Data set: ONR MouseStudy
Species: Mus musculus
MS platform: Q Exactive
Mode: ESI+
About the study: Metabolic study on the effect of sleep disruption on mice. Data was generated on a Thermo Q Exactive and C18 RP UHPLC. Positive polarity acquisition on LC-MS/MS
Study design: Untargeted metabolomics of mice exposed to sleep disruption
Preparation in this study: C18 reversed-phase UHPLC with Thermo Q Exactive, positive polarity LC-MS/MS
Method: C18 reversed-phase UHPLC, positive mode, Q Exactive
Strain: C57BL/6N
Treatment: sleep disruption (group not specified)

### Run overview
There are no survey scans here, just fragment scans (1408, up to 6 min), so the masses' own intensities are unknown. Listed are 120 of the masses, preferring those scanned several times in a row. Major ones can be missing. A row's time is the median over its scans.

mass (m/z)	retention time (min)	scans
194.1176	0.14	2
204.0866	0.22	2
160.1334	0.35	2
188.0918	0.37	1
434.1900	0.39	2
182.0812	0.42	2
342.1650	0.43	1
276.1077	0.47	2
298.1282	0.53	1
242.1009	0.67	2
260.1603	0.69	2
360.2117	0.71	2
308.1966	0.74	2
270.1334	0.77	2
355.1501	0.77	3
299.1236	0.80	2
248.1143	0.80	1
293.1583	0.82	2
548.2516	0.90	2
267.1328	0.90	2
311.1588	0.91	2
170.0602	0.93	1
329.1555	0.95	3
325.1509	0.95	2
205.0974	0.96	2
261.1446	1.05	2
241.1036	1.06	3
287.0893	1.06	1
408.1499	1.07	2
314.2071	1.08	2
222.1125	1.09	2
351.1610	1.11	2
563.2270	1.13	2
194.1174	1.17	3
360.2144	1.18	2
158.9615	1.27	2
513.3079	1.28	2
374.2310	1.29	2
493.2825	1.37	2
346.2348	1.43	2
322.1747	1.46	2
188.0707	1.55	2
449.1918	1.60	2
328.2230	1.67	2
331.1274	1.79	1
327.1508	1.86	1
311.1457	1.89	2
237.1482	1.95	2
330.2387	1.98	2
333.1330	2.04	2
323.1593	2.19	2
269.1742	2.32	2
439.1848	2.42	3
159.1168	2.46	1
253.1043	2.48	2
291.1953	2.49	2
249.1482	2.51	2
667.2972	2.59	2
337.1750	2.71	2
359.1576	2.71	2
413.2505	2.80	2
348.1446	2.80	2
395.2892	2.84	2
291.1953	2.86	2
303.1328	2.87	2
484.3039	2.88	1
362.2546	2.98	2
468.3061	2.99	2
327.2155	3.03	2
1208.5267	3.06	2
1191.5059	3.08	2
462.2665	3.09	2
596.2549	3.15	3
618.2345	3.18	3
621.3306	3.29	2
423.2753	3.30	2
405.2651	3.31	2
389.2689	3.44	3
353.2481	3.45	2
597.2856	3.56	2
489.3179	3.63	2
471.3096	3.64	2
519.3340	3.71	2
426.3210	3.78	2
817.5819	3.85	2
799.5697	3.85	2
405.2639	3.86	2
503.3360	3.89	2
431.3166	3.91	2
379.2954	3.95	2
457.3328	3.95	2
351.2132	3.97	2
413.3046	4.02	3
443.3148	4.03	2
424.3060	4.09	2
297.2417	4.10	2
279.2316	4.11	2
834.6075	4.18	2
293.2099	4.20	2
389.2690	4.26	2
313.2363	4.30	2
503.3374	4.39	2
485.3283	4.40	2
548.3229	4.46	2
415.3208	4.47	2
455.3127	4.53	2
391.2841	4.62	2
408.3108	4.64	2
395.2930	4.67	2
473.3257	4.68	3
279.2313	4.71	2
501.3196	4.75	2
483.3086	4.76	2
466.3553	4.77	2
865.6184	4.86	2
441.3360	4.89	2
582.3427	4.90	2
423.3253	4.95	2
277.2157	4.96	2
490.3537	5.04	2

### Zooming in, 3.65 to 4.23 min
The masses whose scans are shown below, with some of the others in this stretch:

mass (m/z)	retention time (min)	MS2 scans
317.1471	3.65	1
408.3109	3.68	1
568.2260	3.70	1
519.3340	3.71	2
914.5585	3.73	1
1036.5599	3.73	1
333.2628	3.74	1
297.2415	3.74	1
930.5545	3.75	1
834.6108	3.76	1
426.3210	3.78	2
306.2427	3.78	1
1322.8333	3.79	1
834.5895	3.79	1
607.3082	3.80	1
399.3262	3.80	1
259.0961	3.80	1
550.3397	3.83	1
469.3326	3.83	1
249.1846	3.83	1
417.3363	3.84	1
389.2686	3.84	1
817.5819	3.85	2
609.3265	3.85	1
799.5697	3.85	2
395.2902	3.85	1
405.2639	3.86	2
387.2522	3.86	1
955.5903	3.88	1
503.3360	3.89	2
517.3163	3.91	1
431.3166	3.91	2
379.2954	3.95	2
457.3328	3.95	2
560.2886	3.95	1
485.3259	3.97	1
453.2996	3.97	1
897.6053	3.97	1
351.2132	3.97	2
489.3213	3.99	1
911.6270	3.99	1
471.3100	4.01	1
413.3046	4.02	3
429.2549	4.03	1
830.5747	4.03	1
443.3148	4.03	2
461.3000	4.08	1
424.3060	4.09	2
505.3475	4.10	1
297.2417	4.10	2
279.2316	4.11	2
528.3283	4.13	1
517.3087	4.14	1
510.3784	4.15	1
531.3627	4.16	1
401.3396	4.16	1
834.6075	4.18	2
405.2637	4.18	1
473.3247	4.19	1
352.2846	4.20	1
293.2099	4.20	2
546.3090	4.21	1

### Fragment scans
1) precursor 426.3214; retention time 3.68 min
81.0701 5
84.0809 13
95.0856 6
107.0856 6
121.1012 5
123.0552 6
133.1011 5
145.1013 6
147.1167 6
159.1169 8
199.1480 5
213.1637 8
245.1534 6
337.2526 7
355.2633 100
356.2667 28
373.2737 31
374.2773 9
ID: Ion formula C24H44NO5+; adduct and structure open. Likely class: Steroids and steroid derivatives.
Assigned peaks:
- m/z 81.0701 C6H9+
- m/z 95.0856 C7H11+
- m/z 107.0856 C8H11+
- m/z 159.1169 C12H15+
- m/z 199.1480 C15H19+
- m/z 213.1637 C16H21+
- m/z 337.2526 C24H33O+
- m/z 355.2633 C24H35O2+
- m/z 373.2737 C24H37O3+ loss of 2 H2O + NH3

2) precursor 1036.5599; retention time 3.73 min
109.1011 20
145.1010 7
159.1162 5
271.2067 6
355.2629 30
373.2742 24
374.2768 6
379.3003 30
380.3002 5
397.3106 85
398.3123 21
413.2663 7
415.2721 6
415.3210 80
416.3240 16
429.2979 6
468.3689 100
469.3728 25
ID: Low-mass fragments fit 109.1011 C8H13+.

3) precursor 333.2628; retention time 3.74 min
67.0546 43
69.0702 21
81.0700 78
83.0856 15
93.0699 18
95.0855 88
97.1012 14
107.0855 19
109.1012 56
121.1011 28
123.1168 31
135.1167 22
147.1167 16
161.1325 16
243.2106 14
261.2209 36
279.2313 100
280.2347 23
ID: Level 3: related to the [M+H]+ ion of 13,14-dihydro Prostaglandin F1-alpha, CCCCCC(O)CCC1C(O)CC(O)C1CCCCCCC(=O)O, with -C2H2 (-26.0157 Da). Likely C18H36O5, observed as [M+H]+. Reads as C2H2 fewer. The link is tentative.
Assigned peaks:
- m/z 67.0546 C5H7+
- m/z 69.0702 C5H9+
- m/z 81.0700 C6H9+
- m/z 83.0856 C6H11+
- m/z 93.0699 C7H9+
- m/z 95.0855 C7H11+
- m/z 97.1012 C7H13+
- m/z 107.0855 C8H11+
- m/z 109.1012 C8H13+
- m/z 123.1168 C9H15+
- m/z 135.1167 C10H15+
- m/z 161.1325 C12H17+
- m/z 243.2106 C18H27+
- m/z 261.2209 C18H29O+
- m/z 279.2313 C18H31O2+ loss of 3 H2O

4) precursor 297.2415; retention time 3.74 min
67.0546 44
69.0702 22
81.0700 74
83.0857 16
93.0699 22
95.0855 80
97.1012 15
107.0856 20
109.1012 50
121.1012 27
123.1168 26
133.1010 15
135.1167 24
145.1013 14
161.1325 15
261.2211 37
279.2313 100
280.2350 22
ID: Comes out with scan 3, and the two masses fit one molecule, C18H36O5, as [M+H]+ there and [M+H-2H2O]+ here. That would make the ion C18H33O3+.
Assigned peaks:
- m/z 67.0546 C5H7+
- m/z 69.0702 C5H9+
- m/z 81.0700 C6H9+
- m/z 83.0857 C6H11+
- m/z 93.0699 C7H9+
- m/z 95.0855 C7H11+
- m/z 97.1012 C7H13+
- m/z 107.0856 C8H11+
- m/z 109.1012 C8H13+
- m/z 123.1168 C9H15+
- m/z 135.1167 C10H15+
- m/z 161.1325 C12H17+
- m/z 261.2211 C18H29O+ loss of 2 H2O
- m/z 279.2313 C18H31O2+ loss of H2O

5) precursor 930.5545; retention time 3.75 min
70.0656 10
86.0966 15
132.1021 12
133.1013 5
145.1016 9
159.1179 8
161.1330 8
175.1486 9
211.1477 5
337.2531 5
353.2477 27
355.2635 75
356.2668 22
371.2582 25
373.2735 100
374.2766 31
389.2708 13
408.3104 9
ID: Low-mass fragments fit 161.1330 C12H17+, 86.0966 C5H12N+, 70.0656 C4H8N+.

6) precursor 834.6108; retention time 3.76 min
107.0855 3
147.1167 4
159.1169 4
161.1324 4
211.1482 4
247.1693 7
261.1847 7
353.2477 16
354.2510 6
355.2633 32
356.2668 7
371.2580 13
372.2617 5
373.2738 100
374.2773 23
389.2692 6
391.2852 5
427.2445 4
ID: Ion formula C48H84NO10+; adduct and structure open.
Assigned peaks:
- m/z 161.1324 C12H17+
- m/z 247.1693 C16H23O2+
- m/z 261.1847 C17H25O2+
- m/z 353.2477 C24H33O2+
- m/z 355.2633 C24H35O2+
- m/z 371.2580 C24H35O3+
- m/z 373.2738 C24H37O3+
- m/z 389.2692 C24H37O4+
- m/z 391.2852 C24H39O4+
- m/z 427.2445 C33H31+

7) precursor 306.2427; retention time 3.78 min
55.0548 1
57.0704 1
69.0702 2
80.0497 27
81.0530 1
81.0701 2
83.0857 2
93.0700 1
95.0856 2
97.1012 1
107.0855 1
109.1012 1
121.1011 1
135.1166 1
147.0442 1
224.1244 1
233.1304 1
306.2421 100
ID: Ion formula C19H32NO2+; adduct and structure open.
Assigned peaks:
- m/z 55.0548 C4H7+
- m/z 57.0704 C4H9+
- m/z 69.0702 C5H9+
- m/z 80.0497 C5H6N+
- m/z 81.0701 C6H9+
- m/z 83.0857 C6H11+
- m/z 93.0700 C7H9+
- m/z 95.0856 C7H11+
- m/z 97.1012 C7H13+
- m/z 107.0855 C8H11+
- m/z 109.1012 C8H13+
- m/z 306.2421 C19H32NO2+ (precursor)

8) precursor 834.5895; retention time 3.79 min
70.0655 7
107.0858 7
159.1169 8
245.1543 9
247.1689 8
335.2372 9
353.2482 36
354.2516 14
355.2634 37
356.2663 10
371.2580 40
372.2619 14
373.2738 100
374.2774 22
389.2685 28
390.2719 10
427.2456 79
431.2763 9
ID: Low-mass fragments fit 159.1169 C12H15+, 107.0858 C8H11+, 70.0655 C4H8N+.

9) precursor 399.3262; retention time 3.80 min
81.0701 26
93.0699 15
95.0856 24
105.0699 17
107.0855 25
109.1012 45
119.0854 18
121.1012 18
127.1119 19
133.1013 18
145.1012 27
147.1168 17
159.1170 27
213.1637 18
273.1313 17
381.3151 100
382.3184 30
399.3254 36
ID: Ion formula C27H43O2+; adduct and structure open. Likely class: Steroids and steroid derivatives.
Assigned peaks:
- m/z 81.0701 C6H9+
- m/z 93.0699 C7H9+
- m/z 95.0856 C7H11+
- m/z 105.0699 C8H9+
- m/z 107.0855 C8H11+
- m/z 109.1012 C8H13+
- m/z 119.0854 C9H11+
- m/z 127.1119 C8H15O+
- m/z 159.1170 C12H15+
- m/z 213.1637 C16H21+
- m/z 381.3151 C27H41O+ loss of H2O
- m/z 399.3254 C27H43O2+ (precursor)

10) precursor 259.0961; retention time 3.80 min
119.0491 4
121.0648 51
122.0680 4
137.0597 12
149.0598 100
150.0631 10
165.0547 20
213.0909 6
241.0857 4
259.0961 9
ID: O-Desmethylangolensin, CC(C(=O)c1ccc(O)cc1O)c1ccc(O)cc1; C15H14O4, [M+H]+. No standard was run. Likely class: Stilbenes.
Assigned peaks:
- m/z 119.0491 C8H7O+
- m/z 121.0648 C8H9O+
- m/z 137.0597 C8H9O2+
- m/z 149.0598 C9H9O2+
- m/z 165.0547 C9H9O3+ loss of C6H6O
- m/z 213.0909 C14H13O2+ loss of CH2O2
- m/z 259.0961 C15H15O4+ (precursor)
Possible structures for C15H14O4 [M+H]+ (probability):
- O-Desmethylangolensin, CC(C(=O)c1ccc(O)cc1O)c1ccc(O)cc1: 97%
- not listed: 3%

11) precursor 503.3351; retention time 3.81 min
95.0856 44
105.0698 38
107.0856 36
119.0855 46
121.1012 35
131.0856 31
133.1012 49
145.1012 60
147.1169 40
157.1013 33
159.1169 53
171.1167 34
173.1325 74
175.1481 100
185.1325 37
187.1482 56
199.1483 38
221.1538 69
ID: Level 3: C30H46O6 | [M+H]+ | ilexgeninA or isomer | CC1CCC2(C(=O)O)CCC3(C)C(=CCC4C5(C)CCC(O)C(C)(C(=O)O)C5CCC43C)C2C1(C)O.
Assigned peaks:
- m/z 95.0856 C7H11+
- m/z 105.0698 C8H9+
- m/z 107.0856 C8H11+
- m/z 119.0855 C9H11+
- m/z 131.0856 C10H11+
- m/z 157.1013 C12H13+
- m/z 159.1169 C12H15+
- m/z 171.1167 C13H15+
- m/z 173.1325 C13H17+
- m/z 175.1481 C13H19+
- m/z 185.1325 C14H17+
- m/z 187.1482 C14H19+
- m/z 199.1483 C15H19+
- m/z 221.1538 C14H21O2+

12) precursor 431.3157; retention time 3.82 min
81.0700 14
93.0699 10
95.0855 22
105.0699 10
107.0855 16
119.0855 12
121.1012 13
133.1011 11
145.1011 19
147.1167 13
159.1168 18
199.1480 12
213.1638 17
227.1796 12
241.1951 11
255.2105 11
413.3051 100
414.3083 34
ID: Ion formula C27H43O4+; adduct and structure open. Likely class: Steroids and steroid derivatives.
Assigned peaks:
- m/z 81.0700 C6H9+
- m/z 93.0699 C7H9+
- m/z 95.0855 C7H11+
- m/z 105.0699 C8H9+
- m/z 107.0855 C8H11+
- m/z 119.0855 C9H11+
- m/z 159.1168 C12H15+
- m/z 199.1480 C15H19+
- m/z 213.1638 C16H21+
- m/z 227.1796 C17H23+
- m/z 241.1951 C18H25+
- m/z 255.2105 C19H27+
- m/z 413.3051 C27H41O3+ loss of H2O

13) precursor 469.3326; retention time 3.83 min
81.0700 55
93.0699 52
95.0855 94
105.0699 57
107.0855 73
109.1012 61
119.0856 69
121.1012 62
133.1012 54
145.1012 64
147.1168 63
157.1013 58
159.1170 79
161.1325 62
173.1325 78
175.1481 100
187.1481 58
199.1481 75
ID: Ion formula C30H45O4+; adduct and structure open.
Assigned peaks:
- m/z 81.0700 C6H9+
- m/z 93.0699 C7H9+
- m/z 95.0855 C7H11+
- m/z 105.0699 C8H9+
- m/z 107.0855 C8H11+
- m/z 109.1012 C8H13+
- m/z 119.0856 C9H11+
- m/z 157.1013 C12H13+
- m/z 159.1170 C12H15+
- m/z 161.1325 C12H17+
- m/z 173.1325 C13H17+
- m/z 175.1481 C13H19+
- m/z 187.1481 C14H19+
- m/z 199.1481 C15H19+

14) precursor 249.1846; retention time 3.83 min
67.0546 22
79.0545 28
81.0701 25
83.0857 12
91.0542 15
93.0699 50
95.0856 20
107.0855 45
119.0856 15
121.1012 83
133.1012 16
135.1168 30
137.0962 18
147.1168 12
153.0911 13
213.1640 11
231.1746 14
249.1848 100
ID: Ion formula C16H25O2+; adduct and structure open.
Assigned peaks:
- m/z 67.0546 C5H7+
- m/z 79.0545 C6H7+
- m/z 81.0701 C6H9+
- m/z 83.0857 C6H11+
- m/z 91.0542 C7H7+
- m/z 93.0699 C7H9+
- m/z 95.0856 C7H11+
- m/z 107.0855 C8H11+
- m/z 119.0856 C9H11+
- m/z 135.1168 C10H15+
- m/z 137.0962 C9H13O+
- m/z 153.0911 C9H13O2+ loss of C7H12
- m/z 213.1640 C16H21+ loss of 2 H2O
- m/z 231.1746 C16H23O+ loss of H2O
- m/z 249.1848 C16H25O2+ (precursor)

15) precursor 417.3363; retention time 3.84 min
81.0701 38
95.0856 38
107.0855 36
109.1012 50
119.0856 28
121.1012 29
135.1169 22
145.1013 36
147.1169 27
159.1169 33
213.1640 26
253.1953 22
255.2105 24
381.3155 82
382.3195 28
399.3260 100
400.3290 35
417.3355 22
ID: Ion formula C27H45O3+; adduct and structure open. Likely class: Steroids and steroid derivatives.
Assigned peaks:
- m/z 81.0701 C6H9+
- m/z 95.0856 C7H11+
- m/z 107.0855 C8H11+
- m/z 109.1012 C8H13+
- m/z 119.0856 C9H11+
- m/z 135.1169 C10H15+
- m/z 159.1169 C12H15+
- m/z 213.1640 C16H21+
- m/z 255.2105 C19H27+
- m/z 381.3155 C27H41O+ loss of 2 H2O
- m/z 399.3260 C27H43O2+ loss of H2O
- m/z 417.3355 C27H45O3+ (precursor)

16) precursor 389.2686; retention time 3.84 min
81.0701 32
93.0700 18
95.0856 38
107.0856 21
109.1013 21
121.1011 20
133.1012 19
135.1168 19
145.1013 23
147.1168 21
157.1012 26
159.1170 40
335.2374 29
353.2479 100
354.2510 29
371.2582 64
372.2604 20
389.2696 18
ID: Ion formula C24H37O4+; adduct and structure open.
Assigned peaks:
- m/z 81.0701 C6H9+
- m/z 93.0700 C7H9+
- m/z 95.0856 C7H11+
- m/z 107.0856 C8H11+
- m/z 109.1013 C8H13+
- m/z 135.1168 C10H15+
- m/z 157.1012 C12H13+
- m/z 159.1170 C12H15+
- m/z 335.2374 C24H31O+ loss of 3 H2O
- m/z 353.2479 C24H33O2+ loss of 2 H2O
- m/z 371.2582 C24H35O3+ loss of H2O
- m/z 389.2696 C24H37O4+ (precursor)

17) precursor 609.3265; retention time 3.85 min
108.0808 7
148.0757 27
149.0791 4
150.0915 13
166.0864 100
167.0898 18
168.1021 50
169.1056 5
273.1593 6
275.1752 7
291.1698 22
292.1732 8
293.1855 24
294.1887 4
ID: Ion formula C33H45N4O7+; adduct and structure open. Likely class: Tetrapyrroles and derivatives.
Assigned peaks:
- m/z 108.0808 C7H10N+
- m/z 148.0757 C9H10NO+
- m/z 150.0915 C9H12NO+
- m/z 166.0864 C9H12NO2+
- m/z 168.1021 C9H14NO2+
- m/z 273.1593 C16H21N2O2+
- m/z 275.1752 C16H23N2O2+
- m/z 291.1698 C16H23N2O3+
- m/z 293.1855 C16H25N2O3+

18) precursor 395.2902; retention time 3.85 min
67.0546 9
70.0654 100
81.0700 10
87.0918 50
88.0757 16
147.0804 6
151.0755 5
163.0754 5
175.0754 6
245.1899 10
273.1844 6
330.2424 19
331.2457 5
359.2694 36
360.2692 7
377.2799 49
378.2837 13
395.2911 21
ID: Ion C22H39N2O4+, likely [M+H]+ of C22H38N2O4; structure open.
Assigned peaks:
- m/z 67.0546 C5H7+
- m/z 70.0654 C4H8N+
- m/z 81.0700 C6H9+
- m/z 87.0918 C4H11N2+
- m/z 88.0757 C4H10NO+
- m/z 147.0804 C10H11O+
- m/z 151.0755 C9H11O2+
- m/z 163.0754 C10H11O2+
- m/z 175.0754 C11H11O2+
- m/z 245.1899 C17H25O+
- m/z 330.2424 C21H32NO2+
- m/z 359.2694 C22H35N2O2+ loss of 2 H2O
- m/z 377.2799 C22H37N2O3+ loss of H2O
- m/z 395.2911 C22H39N2O4+ (precursor)

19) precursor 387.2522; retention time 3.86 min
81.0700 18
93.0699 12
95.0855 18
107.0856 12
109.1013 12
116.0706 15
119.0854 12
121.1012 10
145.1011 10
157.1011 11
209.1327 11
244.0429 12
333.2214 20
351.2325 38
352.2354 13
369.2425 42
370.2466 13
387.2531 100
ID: Ion formula C24H35O4+; adduct and structure open. Likely class: Steroids and steroid derivatives. May be an in-source fragment.
Assigned peaks:
- m/z 81.0700 C6H9+
- m/z 93.0699 C7H9+
- m/z 95.0855 C7H11+
- m/z 107.0856 C8H11+
- m/z 109.1013 C8H13+
- m/z 119.0854 C9H11+
- m/z 157.1011 C12H13+
- m/z 209.1327 C16H17+
- m/z 333.2214 C24H29O+ loss of 3 H2O
- m/z 351.2325 C24H31O2+ loss of 2 H2O
- m/z 369.2425 C24H33O3+ loss of H2O
- m/z 387.2531 C24H35O4+ (precursor)

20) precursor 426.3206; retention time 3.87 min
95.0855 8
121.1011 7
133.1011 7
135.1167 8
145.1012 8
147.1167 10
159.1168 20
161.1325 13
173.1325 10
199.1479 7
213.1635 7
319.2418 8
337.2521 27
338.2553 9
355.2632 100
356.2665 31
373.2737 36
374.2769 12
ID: cholic acid, CC(CCC(=O)O)C1CCC2C3C(O)CC4CC(O)CCC4(C)C3CC(O)C12C or a close isomer (C24H40O5, [M+NH4]+).
Assigned peaks:
- m/z 95.0855 C7H11+
- m/z 135.1167 C10H15+
- m/z 159.1168 C12H15+
- m/z 161.1325 C12H17+
- m/z 173.1325 C13H17+
- m/z 199.1479 C15H19+
- m/z 213.1635 C16H21+
- m/z 337.2521 C24H33O+
- m/z 355.2632 C24H35O2+
- m/z 373.2737 C24H37O3+ loss of 2 H2O + NH3
Possible structures for C24H40O5 [M+NH4]+ (probability):
- cholic acid, CC(CCC(=O)O)C1CCC2C3C(O)CC4CC(O)CCC4(C)C3CC(O)C12C: 45%
- Muricholic acid, CC(CCC(=O)O)C1CCC2C3C(O)C(O)C4CC(O)CCC4(C)C3CCC12C: 10%
- CC(CCC(=O)O)C1C(O)CC2C3C(O)CC4CCCCC4(C)C3CC(O)C21C: 7%
- CC(CCC(=O)O)C1CC(O)C2C3CCC4CC(O)CCC4(C)C3C(O)CC12C: 5%
- 1,3,12-Trihydroxycholan-24-oic acid, CC(CCC(=O)O)C1CCC2C3CCC4CC(O)CC(O)C4(C)C3CC(O)C12C: 4%
- not listed: 29%

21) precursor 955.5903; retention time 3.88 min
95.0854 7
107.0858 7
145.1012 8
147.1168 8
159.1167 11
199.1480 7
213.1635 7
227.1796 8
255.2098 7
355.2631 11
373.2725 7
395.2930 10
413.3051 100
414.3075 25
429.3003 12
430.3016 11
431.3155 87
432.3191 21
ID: Low-mass fragments fit 159.1167 C12H15+, 107.0858 C8H11+, 95.0854 C7H11+.

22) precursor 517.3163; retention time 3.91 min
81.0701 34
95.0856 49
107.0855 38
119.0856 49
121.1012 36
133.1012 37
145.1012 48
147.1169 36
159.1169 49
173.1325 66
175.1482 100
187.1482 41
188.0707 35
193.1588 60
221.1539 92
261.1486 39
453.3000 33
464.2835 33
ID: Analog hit: ilexgeninA | CC1CCC2(C(=O)O)CCC3(C)C(=CCC4C5(C)CCC(O)C(C)(C(=O)O)C5CCC43C)C2C1(C)O | [M+H]+ | delta +13.9793 | +O -H2. That gives C30H44O7 ([M+H]+). Most simply CH2 oxidized to a carbonyl, position undetermined. The formula is firmer than the structure.
Assigned peaks:
- m/z 81.0701 C6H9+
- m/z 95.0856 C7H11+
- m/z 107.0855 C8H11+
- m/z 119.0856 C9H11+
- m/z 159.1169 C12H15+
- m/z 173.1325 C13H17+
- m/z 175.1482 C13H19+
- m/z 187.1482 C14H19+
- m/z 193.1588 C13H21O+
- m/z 221.1539 C14H21O2+
- m/z 261.1486 C16H21O3+
- m/z 453.3000 C29H41O4+ loss of CH2O2 + H2O

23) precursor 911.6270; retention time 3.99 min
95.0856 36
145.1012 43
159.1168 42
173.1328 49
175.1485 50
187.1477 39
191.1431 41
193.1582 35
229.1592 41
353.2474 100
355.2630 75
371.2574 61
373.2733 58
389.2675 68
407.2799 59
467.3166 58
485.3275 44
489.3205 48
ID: Low-mass fragments fit 173.1328 C13H17+, 159.1168 C12H15+, 95.0856 C7H11+.

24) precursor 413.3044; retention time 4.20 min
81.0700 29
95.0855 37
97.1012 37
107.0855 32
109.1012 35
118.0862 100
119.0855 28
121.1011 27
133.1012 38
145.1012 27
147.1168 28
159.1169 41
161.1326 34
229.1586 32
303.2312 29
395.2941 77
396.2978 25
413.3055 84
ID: Ion formula C27H41O3+; adduct and structure open. Likely class: Steroids and steroid derivatives.
Assigned peaks:
- m/z 81.0700 C6H9+
- m/z 95.0855 C7H11+
- m/z 97.1012 C7H13+
- m/z 107.0855 C8H11+
- m/z 109.1012 C8H13+
- m/z 119.0855 C9H11+
- m/z 159.1169 C12H15+
- m/z 161.1326 C12H17+
- m/z 229.1586 C16H21O+
- m/z 303.2312 C20H31O2+
- m/z 395.2941 C27H39O2+ loss of H2O
- m/z 413.3055 C27H41O3+ (precursor)
Possible structures for C27H40O3 [M+H]+ (probability):
- Calcipotriol, C=C1C(=CC=C2CCCC3(C)C2CCC3C(C)C=CC(O)C2CC2)CC(O)CC1O: 10%
- not listed: 90%

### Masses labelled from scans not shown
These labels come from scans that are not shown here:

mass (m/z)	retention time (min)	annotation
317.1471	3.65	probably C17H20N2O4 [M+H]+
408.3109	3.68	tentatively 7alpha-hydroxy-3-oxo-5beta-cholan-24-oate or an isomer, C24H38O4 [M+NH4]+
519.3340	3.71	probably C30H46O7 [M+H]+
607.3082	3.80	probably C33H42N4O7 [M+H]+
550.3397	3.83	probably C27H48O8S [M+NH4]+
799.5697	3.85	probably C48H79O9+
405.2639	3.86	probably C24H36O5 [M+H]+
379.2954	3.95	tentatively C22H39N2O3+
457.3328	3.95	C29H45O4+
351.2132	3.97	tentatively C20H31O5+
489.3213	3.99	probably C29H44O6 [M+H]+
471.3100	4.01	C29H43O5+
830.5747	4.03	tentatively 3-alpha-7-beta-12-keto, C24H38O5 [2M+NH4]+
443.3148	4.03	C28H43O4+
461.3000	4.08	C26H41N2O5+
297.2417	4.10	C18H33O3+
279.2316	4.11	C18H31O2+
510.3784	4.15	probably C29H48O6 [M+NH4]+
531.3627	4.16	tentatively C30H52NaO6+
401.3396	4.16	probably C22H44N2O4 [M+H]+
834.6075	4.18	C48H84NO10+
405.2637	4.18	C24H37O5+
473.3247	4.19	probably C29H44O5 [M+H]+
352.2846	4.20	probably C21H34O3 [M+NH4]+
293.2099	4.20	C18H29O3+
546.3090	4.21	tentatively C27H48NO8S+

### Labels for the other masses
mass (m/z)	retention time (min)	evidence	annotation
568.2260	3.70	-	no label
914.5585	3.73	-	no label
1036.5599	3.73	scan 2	no label
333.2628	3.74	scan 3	probably C18H36O5 [M+H]+
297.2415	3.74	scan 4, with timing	probably [M+H-2H2O]+ of the molecule that gives 333.2628 (C18H36O5)
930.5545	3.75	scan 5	no label
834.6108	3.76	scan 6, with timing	probably [2M+NH4]+ of the molecule that gives 426.3210 (cholic acid or an isomer)
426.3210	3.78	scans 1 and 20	cholic acid or an isomer, C24H40O5 [M+NH4]+
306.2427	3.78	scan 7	C19H32NO2+
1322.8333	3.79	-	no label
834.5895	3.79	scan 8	no label
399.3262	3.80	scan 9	C27H43O2+
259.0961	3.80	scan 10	O-Desmethylangolensin, C15H14O4 [M+H]+
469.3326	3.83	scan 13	C30H45O4+
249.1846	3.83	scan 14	C16H25O2+
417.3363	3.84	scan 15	C27H45O3+
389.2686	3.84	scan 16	C24H37O4+
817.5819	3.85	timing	probably [2M+H]+ of the molecule that gives 426.3210 (cholic acid or an isomer)
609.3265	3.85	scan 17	C33H45N4O7+
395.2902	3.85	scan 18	probably C22H38N2O4 [M+H]+
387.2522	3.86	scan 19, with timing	probably [M+H-H2O]+ of the molecule that gives 405.2639 (C24H36O5)
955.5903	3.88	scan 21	no label
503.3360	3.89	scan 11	tentatively ilexgeninA or an isomer, C30H46O6 [M+H]+
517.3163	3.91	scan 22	probably C30H44O7 [M+H]+
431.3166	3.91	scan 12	C27H43O4+
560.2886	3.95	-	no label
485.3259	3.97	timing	probably [M+H-H2O]+ of the molecule that gives 503.3360 (tentatively ilexgeninA or an isomer)
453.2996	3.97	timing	probably [M+H-2H2O]+ of the molecule that gives 489.3213 (C29H44O6)
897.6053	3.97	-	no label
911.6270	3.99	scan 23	no label
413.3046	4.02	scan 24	C27H41O3+
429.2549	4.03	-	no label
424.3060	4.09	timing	probably [M+NH4]+ of the molecule that gives 830.5747 (tentatively 3-alpha-7-beta-12-keto)
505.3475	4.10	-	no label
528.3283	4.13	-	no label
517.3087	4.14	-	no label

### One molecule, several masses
- At 3.74 min, 2 masses probably come from one molecule, C18H36O5: 333.2628 [M+H]+ and 297.2415 [M+H-2H2O]+.
- At 3.78 min, 3 masses probably come from one molecule, cholic acid or an isomer (C24H40O5): 426.3210 [M+NH4]+, 817.5819 [2M+H]+ and 834.6108 [2M+NH4]+.
- At 3.86 min, 2 masses probably come from one molecule, C24H36O5: 405.2639 [M+H]+ and 387.2522 [M+H-H2O]+.
- At 3.89 min, 2 masses probably come from one molecule, tentatively ilexgeninA or an isomer (C30H46O6): 503.3360 [M+H]+ and 485.3259 [M+H-H2O]+.
- At 3.99 min, 2 masses probably come from one molecule, C29H44O6: 489.3213 [M+H]+ and 453.2996 [M+H-2H2O]+.
- At 4.03 min, 2 masses probably come from one molecule, tentatively 3-alpha-7-beta-12-keto (C24H38O5): 830.5747 [2M+NH4]+ and 424.3060 [M+NH4]+.